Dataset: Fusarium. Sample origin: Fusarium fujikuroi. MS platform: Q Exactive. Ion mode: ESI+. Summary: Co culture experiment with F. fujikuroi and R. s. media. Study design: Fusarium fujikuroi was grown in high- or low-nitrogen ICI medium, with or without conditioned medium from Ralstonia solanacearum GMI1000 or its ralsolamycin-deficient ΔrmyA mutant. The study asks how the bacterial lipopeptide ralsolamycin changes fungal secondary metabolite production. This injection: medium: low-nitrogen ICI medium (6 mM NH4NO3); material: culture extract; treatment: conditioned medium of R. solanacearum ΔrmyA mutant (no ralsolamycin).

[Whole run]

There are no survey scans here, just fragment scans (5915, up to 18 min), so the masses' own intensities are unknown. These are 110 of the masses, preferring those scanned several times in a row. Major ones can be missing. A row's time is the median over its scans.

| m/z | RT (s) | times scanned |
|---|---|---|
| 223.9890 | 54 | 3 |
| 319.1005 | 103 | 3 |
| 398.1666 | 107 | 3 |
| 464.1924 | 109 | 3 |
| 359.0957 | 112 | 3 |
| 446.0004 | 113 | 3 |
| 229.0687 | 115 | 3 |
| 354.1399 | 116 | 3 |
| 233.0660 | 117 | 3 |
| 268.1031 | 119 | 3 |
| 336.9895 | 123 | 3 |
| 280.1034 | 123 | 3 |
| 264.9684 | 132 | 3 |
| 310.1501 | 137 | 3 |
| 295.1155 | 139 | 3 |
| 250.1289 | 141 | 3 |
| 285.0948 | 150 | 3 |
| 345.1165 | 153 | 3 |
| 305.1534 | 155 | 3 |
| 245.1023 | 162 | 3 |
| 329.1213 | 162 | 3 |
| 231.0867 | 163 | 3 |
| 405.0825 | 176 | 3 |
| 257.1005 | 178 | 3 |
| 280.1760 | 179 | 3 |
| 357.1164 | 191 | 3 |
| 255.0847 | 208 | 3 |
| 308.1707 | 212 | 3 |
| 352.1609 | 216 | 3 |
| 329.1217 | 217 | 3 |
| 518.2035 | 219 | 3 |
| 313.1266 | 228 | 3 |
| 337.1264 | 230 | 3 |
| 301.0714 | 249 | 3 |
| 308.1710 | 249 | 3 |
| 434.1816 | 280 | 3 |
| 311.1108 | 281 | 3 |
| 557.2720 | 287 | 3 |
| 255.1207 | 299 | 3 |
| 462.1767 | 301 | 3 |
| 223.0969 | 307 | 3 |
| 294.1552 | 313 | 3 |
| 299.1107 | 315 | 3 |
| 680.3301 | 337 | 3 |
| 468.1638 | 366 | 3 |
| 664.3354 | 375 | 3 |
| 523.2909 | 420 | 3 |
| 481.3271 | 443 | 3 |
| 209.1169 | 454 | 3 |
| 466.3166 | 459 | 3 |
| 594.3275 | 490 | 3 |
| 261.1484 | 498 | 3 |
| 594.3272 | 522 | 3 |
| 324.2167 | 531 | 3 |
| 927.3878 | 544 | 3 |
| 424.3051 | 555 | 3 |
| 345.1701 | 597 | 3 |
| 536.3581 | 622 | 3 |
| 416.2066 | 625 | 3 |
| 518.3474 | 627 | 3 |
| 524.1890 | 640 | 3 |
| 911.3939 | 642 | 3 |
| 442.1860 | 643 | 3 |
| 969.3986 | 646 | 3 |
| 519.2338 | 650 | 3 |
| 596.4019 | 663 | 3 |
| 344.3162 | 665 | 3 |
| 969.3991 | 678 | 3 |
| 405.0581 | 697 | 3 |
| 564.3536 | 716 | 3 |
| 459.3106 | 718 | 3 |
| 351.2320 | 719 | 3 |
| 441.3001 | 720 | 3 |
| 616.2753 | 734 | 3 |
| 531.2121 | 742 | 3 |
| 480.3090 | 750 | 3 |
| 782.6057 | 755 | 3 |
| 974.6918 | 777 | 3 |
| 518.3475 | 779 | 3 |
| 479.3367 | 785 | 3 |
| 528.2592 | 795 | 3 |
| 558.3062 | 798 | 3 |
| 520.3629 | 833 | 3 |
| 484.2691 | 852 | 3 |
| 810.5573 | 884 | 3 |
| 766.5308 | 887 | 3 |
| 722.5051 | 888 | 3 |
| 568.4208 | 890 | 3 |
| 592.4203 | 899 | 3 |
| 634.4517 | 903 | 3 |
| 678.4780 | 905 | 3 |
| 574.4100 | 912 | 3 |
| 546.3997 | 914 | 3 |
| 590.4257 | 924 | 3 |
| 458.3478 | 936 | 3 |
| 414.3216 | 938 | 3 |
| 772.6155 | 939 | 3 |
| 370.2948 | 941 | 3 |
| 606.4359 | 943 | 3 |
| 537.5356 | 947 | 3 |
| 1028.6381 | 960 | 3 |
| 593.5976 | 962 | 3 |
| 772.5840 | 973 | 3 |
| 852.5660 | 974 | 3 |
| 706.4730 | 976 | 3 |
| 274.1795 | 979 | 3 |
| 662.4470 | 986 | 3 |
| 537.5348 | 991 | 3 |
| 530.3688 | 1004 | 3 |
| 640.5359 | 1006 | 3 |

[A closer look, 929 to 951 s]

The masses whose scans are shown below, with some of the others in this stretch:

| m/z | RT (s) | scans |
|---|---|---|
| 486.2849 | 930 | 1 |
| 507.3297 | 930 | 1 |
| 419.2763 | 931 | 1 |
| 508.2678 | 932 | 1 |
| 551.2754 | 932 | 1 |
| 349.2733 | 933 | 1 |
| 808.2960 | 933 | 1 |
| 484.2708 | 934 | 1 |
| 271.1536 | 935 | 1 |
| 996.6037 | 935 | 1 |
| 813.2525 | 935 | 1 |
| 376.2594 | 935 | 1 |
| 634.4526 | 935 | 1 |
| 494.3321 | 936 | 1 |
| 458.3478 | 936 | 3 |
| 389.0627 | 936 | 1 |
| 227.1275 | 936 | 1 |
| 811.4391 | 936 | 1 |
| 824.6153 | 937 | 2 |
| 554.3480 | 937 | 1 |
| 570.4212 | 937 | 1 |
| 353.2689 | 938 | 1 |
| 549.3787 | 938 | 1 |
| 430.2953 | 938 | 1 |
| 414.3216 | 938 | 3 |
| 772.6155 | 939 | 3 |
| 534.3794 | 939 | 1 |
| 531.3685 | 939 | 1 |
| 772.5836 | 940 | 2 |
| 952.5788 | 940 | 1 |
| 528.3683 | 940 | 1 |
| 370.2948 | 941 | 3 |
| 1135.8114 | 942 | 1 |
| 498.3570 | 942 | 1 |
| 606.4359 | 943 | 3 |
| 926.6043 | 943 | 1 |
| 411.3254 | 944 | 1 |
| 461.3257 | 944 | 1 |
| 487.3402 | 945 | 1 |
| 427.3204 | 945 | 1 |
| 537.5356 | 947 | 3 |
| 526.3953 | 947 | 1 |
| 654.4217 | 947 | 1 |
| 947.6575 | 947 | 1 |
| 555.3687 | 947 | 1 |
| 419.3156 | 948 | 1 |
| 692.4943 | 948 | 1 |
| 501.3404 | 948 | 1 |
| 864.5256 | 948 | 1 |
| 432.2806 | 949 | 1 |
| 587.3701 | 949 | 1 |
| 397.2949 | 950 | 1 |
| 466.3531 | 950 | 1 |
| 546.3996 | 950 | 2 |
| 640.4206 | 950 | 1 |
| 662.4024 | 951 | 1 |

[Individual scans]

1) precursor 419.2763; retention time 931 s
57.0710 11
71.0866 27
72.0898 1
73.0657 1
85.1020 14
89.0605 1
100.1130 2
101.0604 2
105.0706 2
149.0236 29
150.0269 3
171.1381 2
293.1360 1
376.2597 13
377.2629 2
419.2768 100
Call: Ion C23H40NaO5+, likely [M+Na]+ of C23H40O5; structure open. Another ion of the same compound would help confirm this. (p = 0.88).
Fragment ions:
57.0710 = C4H9+
71.0866 = C5H11+
73.0657 = C4H9O+
85.1020 = C6H13+
101.0604 = C5H9O2+
105.0706 = C8H9+
149.0236 = C8H5O3+
171.1381 = C10H19O2+
293.1360 = C14H22NaO5+ loss of C9H18
419.2768 = C23H40NaO5+ precursor

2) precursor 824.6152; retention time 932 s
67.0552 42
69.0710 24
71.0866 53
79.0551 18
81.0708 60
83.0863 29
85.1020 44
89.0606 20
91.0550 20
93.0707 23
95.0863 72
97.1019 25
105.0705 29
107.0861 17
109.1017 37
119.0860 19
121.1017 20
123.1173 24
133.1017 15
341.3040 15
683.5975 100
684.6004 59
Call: Ion formula C47H87NO8P+; adduct and structure open. (p = 0.99). Class: Glycerophospholipids.
Fragment ions:
67.0552 = C5H7+
69.0710 = C5H9+
71.0866 = C5H11+
79.0551 = C6H7+
81.0708 = C6H9+
83.0863 = C6H11+
85.1020 = C6H13+
91.0550 = C7H7+
93.0707 = C7H9+
95.0863 = C7H11+
97.1019 = C7H13+
105.0705 = C8H9+
107.0861 = C8H11+
109.1017 = C8H13+
119.0860 = C9H11+
121.1017 = C9H13+
123.1173 = C9H15+
133.1017 = C10H13+
683.5975 = C45H79O4+ loss of C2H8NO4P

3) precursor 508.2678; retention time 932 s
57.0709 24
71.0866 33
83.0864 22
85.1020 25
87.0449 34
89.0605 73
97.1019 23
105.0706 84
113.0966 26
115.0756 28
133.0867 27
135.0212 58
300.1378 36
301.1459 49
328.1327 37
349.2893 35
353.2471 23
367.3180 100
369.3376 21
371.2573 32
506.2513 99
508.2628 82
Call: By mass alone: 133.0867 C6H13O3+, 115.0756 C6H11O2+, 113.0966 C7H13O+, 105.0706 C8H9+, 97.1019 C7H13+, 89.0605 C4H9O2+, 87.0449 C4H7O2+, 85.1020 C6H13+, 83.0864 C6H11+. Commonly read as 133.0867 (polyethylene glycol unit), 89.0605 (polyethylene glycol unit), though other structures fit. Formula: undetermined. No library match.

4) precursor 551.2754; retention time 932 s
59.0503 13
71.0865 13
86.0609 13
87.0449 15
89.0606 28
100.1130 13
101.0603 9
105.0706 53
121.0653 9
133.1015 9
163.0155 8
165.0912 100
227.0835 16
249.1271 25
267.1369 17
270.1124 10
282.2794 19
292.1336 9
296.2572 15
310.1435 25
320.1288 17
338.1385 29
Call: By mass alone: 133.1015 C10H13+, 121.0653 C8H9O+, 105.0706 C8H9+, 101.0603 C5H9O2+, 100.1130 C6H14N+, 89.0606 C4H9O2+, 87.0449 C4H7O2+, 86.0609 C4H8NO+, 71.0865 C5H11+. Commonly read as 89.0606 (polyethylene glycol unit), though other structures fit. Formula: undetermined. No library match.

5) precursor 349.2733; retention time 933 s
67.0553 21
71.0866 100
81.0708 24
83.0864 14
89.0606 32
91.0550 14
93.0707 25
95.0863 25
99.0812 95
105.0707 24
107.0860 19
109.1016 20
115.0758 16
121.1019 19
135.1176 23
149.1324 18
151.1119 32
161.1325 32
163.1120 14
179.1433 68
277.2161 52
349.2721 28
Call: Ion formula C22H37O3+; adduct and structure open. (p = 1.00).
Fragment ions:
67.0553 = C5H7+
71.0866 = C5H11+
81.0708 = C6H9+
83.0864 = C6H11+
91.0550 = C7H7+
93.0707 = C7H9+
95.0863 = C7H11+
99.0812 = C6H11O+
105.0707 = C8H9+
107.0860 = C8H11+
109.1016 = C8H13+
115.0758 = C6H11O2+
121.1019 = C9H13+
135.1176 = C10H15+
149.1324 = C11H17+
151.1119 = C10H15O+ loss of C12H22O2
161.1325 = C12H17+ loss of C10H20O3
163.1120 = C11H15O+ loss of C11H22O2
179.1433 = C12H19O+ loss of C10H18O2
277.2161 = C18H29O2+ loss of C4H8O
349.2721 = C22H37O3+ precursor

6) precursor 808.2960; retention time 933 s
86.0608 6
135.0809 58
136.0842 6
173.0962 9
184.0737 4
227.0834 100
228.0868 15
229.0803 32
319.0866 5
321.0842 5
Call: By mass alone: 135.0809 C9H11O+, 86.0608 C4H8NO+. Formula: undetermined. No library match.

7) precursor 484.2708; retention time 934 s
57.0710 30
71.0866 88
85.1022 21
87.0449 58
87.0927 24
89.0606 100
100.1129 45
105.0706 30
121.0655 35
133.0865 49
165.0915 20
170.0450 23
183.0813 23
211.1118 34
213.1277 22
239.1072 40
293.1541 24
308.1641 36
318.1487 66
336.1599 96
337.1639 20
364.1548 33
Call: Tentative composition C25H42NO6S+. This spectrum alone may not be enough to confirm it. (p = 0.58).
Fragment ions:
57.0710 = C4H9+
71.0866 = C5H11+
85.1022 = C6H13+
87.0449 = C4H7O2+
100.1129 = C6H14N+
105.0706 = C8H9+
121.0655 = C8H9O+
165.0915 = C10H13O2+
170.0450 = C7H8NO4+
183.0813 = C13H11O+
211.1118 = C15H15O+
213.1277 = C15H17O+
239.1072 = C16H15O2+
308.1641 = C17H24O5+•

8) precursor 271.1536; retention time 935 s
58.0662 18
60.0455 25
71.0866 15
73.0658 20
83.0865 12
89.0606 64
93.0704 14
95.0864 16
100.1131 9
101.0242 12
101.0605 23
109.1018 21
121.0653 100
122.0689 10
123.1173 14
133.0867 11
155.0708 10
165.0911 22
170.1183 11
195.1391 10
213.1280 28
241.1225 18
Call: Ion C14H23O5+, likely [M+H]+ of C14H22O5; structure open. (p = 0.93).
Fragment ions:
71.0866 = C5H11+
73.0658 = C4H9O+ loss of C10H14O4
83.0865 = C6H11+ loss of C8H12O5
89.0606 = C4H9O2+ loss of C10H14O3
93.0704 = C7H9+ loss of C7H14O5
95.0864 = C7H11+ loss of C7H12O5
101.0242 = C4H5O3+ loss of C10H18O2
101.0605 = C5H9O2+ loss of C9H14O3
109.1018 = C8H13+ loss of C6H10O5
121.0653 = C8H9O+ loss of C6H14O4
123.1173 = C9H15+ loss of C5H8O5
133.0867 = C6H13O3+ loss of C8H10O2
155.0708 = C8H11O3+ loss of C6H12O2
165.0911 = C10H13O2+ loss of C4H10O3
195.1391 = C12H19O2+ loss of C2H4O3

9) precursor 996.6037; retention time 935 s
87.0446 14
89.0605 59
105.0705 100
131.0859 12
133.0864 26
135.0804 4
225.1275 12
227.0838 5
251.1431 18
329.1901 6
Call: By mass alone: 133.0864 C6H13O3+, 131.0859 C10H11+, 105.0705 C8H9+, 89.0605 C4H9O2+, 87.0446 C4H7O2+. Commonly read as 133.0864 (polyethylene glycol unit), 89.0605 (polyethylene glycol unit), though other structures fit. Formula: undetermined. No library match.

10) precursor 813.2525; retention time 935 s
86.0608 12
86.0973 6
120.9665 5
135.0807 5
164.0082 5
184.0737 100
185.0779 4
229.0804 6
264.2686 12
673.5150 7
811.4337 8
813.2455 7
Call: By mass alone: 86.0973 C5H12N+, 86.0608 C4H8NO+. Formula: undetermined. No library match.

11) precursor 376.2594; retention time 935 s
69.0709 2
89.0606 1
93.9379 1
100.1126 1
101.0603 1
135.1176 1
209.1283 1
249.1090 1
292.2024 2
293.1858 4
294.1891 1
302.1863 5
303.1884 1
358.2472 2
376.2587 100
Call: [M+H]+ of C21H33N3O3; best candidate, uncertain: CC(C)(C)C(=O)Nc1cc(NC(=O)C(C)(C)C)cc(NC(=O)C(C)(C)C)c1. (p = 0.52).
Chance of each structure for C21H33N3O3 [M+H]+:
CC(C)(C)C(=O)Nc1cc(NC(=O)C(C)(C)C)cc(NC(=O)C(C)(C)C)c1: 52%
N-[3,5-bis(2-methylbutanoylamino)phenyl]-2-methylbutanamide, CCC(C)C(=O)Nc1cc(NC(=O)C(C)CC)cc(NC(=O)C(C)CC)c1: 10%
CC(C)(C)C(=O)Nc1ccc(NC(=O)C(C)(C)C)c(NC(=O)C(C)(C)C)c1: 3%
not listed: 35%
Fragment ions:
69.0709 = C5H9+
100.1126 = C6H14N+
101.0603 = C5H9O2+
135.1176 = C10H15+
209.1283 = C11H17N2O2+ loss of C10H17NO
292.2024 = C16H26N3O2+ loss of C5H8O
293.1858 = C16H25N2O3+ loss of C5H9N
302.1863 = C17H24N3O2+ loss of C4H10O
376.2587 = C21H34N3O3+ precursor

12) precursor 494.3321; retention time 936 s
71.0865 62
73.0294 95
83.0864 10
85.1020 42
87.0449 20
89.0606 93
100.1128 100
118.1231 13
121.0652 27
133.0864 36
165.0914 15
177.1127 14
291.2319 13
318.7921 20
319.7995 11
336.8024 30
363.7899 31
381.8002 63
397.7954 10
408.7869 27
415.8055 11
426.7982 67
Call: By mass alone: 133.0864 C6H13O3+, 121.0652 C8H9O+, 118.1231 C6H16NO+, 100.1128 C6H14N+, 89.0606 C4H9O2+, 87.0449 C4H7O2+, 85.1020 C6H13+, 83.0864 C6H11+. Commonly read as 133.0864 (polyethylene glycol unit), 89.0606 (polyethylene glycol unit), though other structures fit. Formula: undetermined. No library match.

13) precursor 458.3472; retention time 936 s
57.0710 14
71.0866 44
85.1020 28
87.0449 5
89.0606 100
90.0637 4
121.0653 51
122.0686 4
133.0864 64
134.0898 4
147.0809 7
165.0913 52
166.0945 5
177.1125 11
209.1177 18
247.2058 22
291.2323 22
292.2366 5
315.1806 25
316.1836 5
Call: [M+NH4]+ of C25H44O6; a weak lead is CCCCCCCCCc1ccc(OCCOCCOCCOCCOCCO)cc1 or something close to it. (p = 0.51). Class: Benzene and substituted derivatives.
Chance of each structure for C25H44O6 [M+NH4]+:
CCCCCCCCCc1ccc(OCCOCCOCCOCCOCCO)cc1: 17%
CCCCCCC(C)(C)c1ccc(OCCOCCOCCOCCOCCO)cc1: 13%
not listed: 70%
Fragment ions:
57.0710 = C4H9+
71.0866 = C5H11+
85.1020 = C6H13+
87.0449 = C4H7O2+
121.0653 = C8H9O+
147.0809 = C10H11O+
165.0913 = C10H13O2+
209.1177 = C12H17O3+
247.2058 = C17H27O+
315.1806 = C16H27O6+ loss of C9H21N

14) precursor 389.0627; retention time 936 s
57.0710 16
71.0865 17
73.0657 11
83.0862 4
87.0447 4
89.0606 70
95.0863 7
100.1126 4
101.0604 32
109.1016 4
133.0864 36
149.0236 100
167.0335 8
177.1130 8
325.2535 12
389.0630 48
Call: Tentative composition C20H14NaO7+. Another ion of the same compound would help confirm this.

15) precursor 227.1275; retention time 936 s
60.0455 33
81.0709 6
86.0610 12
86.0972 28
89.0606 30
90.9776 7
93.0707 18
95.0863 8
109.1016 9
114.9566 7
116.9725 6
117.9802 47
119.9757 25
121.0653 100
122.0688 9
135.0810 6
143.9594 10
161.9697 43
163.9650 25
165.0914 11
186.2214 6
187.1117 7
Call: By mass alone: 135.0810 C9H11O+, 121.0653 C8H9O+, 109.1016 C8H13+, 95.0863 C7H11+, 93.0707 C7H9+, 89.0606 C4H9O2+, 86.0972 C5H12N+, 81.0709 C6H9+. Commonly read as 89.0606 (polyethylene glycol unit), 86.0972 (leucine or isoleucine immonium), though other structures fit. Formula: undetermined. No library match.

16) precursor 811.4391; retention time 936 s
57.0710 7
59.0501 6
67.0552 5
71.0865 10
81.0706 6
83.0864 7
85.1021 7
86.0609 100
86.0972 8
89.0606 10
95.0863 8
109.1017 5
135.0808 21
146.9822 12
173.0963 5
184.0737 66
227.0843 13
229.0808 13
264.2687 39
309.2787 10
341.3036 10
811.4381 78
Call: By mass alone: 135.0808 C9H11O+, 109.1017 C8H13+, 95.0863 C7H11+, 89.0606 C4H9O2+, 86.0972 C5H12N+, 86.0609 C4H8NO+, 85.1021 C6H13+, 83.0864 C6H11+, 81.0706 C6H9+. Formula: undetermined. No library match.

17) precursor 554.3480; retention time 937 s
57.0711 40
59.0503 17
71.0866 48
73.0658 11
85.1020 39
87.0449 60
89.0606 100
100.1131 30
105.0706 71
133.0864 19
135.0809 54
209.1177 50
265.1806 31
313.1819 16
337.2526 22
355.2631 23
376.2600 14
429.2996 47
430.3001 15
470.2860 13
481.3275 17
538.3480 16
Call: Tentative composition C33H48NO6+. (p = 0.77).
Fragment ions:
57.0711 = C4H9+
59.0503 = C3H7O+
71.0866 = C5H11+
73.0658 = C4H9O+
85.1020 = C6H13+
87.0449 = C4H7O2+
105.0706 = C8H9+
135.0809 = C9H11O+
209.1177 = C12H17O3+
265.1806 = C16H25O3+
313.1819 = C20H25O3+
337.2526 = C24H33O+
355.2631 = C24H35O2+ loss of C9H13NO4

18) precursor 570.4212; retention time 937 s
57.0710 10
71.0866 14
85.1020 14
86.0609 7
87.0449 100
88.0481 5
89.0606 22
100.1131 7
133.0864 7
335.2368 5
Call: [M+NH4]+ of C28H56O10; a weak lead is CCCCCCCCCCOCCOCCOCCOCCOCCOCCOCCOCCOC(C)=O or something close to it. (p = 0.62). Class: Carboxylic acids and derivatives.
Fragment ions:
57.0710 = C4H9+
71.0866 = C5H11+
85.1020 = C6H13+
87.0449 = C4H7O2+
89.0606 = C4H9O2+
133.0864 = C6H13O3+

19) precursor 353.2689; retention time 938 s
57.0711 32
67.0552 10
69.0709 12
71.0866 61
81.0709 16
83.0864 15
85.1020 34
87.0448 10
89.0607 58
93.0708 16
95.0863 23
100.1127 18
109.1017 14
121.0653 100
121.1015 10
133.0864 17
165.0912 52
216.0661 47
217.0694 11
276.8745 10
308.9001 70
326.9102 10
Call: [M+H]+ of C21H36O4; a weak lead is 2-[2-[2-(4-nonylphenoxy)ethoxy]ethoxy]ethanol, CCCCCCCCCc1ccc(OCCOCCOCCO)cc1 or something close to it. (p = 0.50).
Chance of each structure for C21H36O4 [M+H]+:
2-[2-[2-(4-nonylphenoxy)ethoxy]ethoxy]ethanol, CCCCCCCCCc1ccc(OCCOCCOCCO)cc1: 20%
not listed: 80%
Fragment ions:
57.0711 = C4H9+
67.0552 = C5H7+
69.0709 = C5H9+
71.0866 = C5H11+
81.0709 = C6H9+
83.0864 = C6H11+
85.1020 = C6H13+
87.0448 = C4H7O2+
93.0708 = C7H9+
95.0863 = C7H11+
109.1017 = C8H13+
121.0653 = C8H9O+
121.1015 = C9H13+
165.0912 = C10H13O2+ loss of C11H24O2

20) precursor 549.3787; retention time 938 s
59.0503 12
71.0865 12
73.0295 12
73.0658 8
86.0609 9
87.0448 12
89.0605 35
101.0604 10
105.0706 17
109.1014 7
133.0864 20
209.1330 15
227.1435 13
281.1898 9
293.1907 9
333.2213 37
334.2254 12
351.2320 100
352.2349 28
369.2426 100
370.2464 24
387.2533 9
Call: By mass alone: 133.0864 C6H13O3+, 109.1014 C8H13+, 105.0706 C8H9+, 101.0604 C5H9O2+, 89.0605 C4H9O2+, 87.0448 C4H7O2+, 86.0609 C4H8NO+, 71.0865 C5H11+. Commonly read as 133.0864 (polyethylene glycol unit), 89.0605 (polyethylene glycol unit), though other structures fit. Formula: undetermined. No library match.

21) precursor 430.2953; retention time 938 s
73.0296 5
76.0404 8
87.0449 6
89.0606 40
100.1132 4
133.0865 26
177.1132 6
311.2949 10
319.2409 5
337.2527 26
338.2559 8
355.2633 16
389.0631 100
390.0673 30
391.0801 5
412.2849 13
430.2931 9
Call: Ion formula C26H40NO4+; adduct and structure open. A better scan would help confirm this.

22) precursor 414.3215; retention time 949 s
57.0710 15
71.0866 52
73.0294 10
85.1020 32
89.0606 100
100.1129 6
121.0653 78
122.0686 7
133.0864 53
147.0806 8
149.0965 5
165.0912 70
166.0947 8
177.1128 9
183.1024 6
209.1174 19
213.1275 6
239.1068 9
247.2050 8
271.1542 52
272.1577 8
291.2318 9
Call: Ion formula C23H44NO5+; adduct and structure open. (p = 1.00).
Fragment ions:
57.0710 = C4H9+
71.0866 = C5H11+
73.0294 = C3H5O2+
85.1020 = C6H13+
121.0653 = C8H9O+
147.0806 = C10H11O+
149.0965 = C10H13O+
165.0912 = C10H13O2+
183.1024 = C10H15O3+
209.1174 = C12H17O3+
213.1275 = C15H17O+
271.1542 = C14H23O5+ loss of C9H21N

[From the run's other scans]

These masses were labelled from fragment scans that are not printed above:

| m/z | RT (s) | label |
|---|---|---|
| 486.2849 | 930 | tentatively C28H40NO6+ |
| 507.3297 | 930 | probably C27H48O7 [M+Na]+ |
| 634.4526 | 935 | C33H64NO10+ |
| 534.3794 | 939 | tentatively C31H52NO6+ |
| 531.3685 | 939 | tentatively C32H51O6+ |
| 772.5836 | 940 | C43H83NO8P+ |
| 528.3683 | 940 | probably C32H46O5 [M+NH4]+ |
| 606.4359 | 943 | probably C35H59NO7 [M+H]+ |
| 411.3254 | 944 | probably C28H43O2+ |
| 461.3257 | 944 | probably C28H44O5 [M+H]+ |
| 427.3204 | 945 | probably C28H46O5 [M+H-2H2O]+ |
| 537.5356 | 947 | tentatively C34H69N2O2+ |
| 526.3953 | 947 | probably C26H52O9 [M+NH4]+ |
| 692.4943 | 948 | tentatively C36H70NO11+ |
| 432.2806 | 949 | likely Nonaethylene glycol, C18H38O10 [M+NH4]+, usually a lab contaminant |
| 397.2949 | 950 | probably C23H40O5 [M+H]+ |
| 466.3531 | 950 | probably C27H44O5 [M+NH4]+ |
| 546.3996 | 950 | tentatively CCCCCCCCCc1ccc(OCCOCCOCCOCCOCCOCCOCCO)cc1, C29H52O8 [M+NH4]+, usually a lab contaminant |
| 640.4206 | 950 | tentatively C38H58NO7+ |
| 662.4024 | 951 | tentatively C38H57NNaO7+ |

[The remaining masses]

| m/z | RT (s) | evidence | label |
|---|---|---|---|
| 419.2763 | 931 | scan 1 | probably C23H40O5 [M+Na]+ |
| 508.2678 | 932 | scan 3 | not assigned |
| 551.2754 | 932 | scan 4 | not assigned |
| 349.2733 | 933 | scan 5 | C22H37O3+ |
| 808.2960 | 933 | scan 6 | not assigned |
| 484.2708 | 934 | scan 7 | tentatively C25H42NO6S+ |
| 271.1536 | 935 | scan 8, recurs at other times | probably C14H22O5 [M+H]+ (perhaps background, or a peak's tail) |
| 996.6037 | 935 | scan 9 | not assigned |
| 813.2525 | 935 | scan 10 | not assigned |
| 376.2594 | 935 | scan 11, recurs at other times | tentatively CC(C)(C)C(=O)Nc1cc(NC(=O)C(C)(C)C)cc(NC(=O)C(C)(C)C)c1, C21H33N3O3 [M+H]+, usually a lab contaminant (perhaps background, or a peak's tail) |
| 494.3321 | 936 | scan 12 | not assigned |
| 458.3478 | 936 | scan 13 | tentatively CCCCCCCCCc1ccc(OCCOCCOCCOCCOCCO)cc1 or an isomer, C25H44O6 [M+NH4]+, usually a lab contaminant |
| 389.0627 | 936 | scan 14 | tentatively C20H14NaO7+ |
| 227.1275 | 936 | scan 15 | not assigned |
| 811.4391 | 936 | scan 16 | not assigned |
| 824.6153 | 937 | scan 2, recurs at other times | C47H87NO8P+ (perhaps background, or a peak's tail) |
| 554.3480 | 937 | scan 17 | tentatively C33H48NO6+ |
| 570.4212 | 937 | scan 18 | tentatively CCCCCCCCCCOCCOCCOCCOCCOCCOCCOCCOCCOC(C)=O or an isomer, C28H56O10 [M+NH4]+, usually a lab contaminant |
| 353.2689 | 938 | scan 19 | tentatively 2-[2-[2-(4-nonylphenoxy)ethoxy]ethoxy]ethanol or an isomer, C21H36O4 [M+H]+, usually a lab contaminant |
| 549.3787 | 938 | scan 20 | not assigned |
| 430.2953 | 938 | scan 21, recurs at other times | probably C26H40NO4+ (perhaps background, or a peak's tail) |
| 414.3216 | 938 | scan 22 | C23H44NO5+, in a PEG-type series, so probably a contaminant |
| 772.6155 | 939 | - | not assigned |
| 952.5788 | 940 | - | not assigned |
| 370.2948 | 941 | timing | probably [M+NH4]+ of the molecule that gives 353.2689 (C21H36O4), usually a lab contaminant |
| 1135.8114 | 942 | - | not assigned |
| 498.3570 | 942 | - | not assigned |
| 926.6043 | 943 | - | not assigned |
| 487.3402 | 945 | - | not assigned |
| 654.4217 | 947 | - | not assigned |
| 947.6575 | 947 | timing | probably [2M+Na]+ of the molecule that gives 427.3204 (C28H46O5) |
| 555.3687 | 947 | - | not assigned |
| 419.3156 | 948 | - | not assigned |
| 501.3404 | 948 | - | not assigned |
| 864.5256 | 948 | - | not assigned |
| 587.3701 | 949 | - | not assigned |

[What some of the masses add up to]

- At 938 s, 2 masses probably come from one molecule, tentatively 2-[2-[2-(4-nonylphenoxy)ethoxy]ethoxy]ethanol or an isomer (C21H36O4), usually a lab contaminant: 353.2689 [M+H]+ and 370.2948 [M+NH4]+.
- At 945 s, 2 masses probably come from one molecule, C28H46O5: 427.3204 [M+H-2H2O]+ and 947.6575 [2M+Na]+.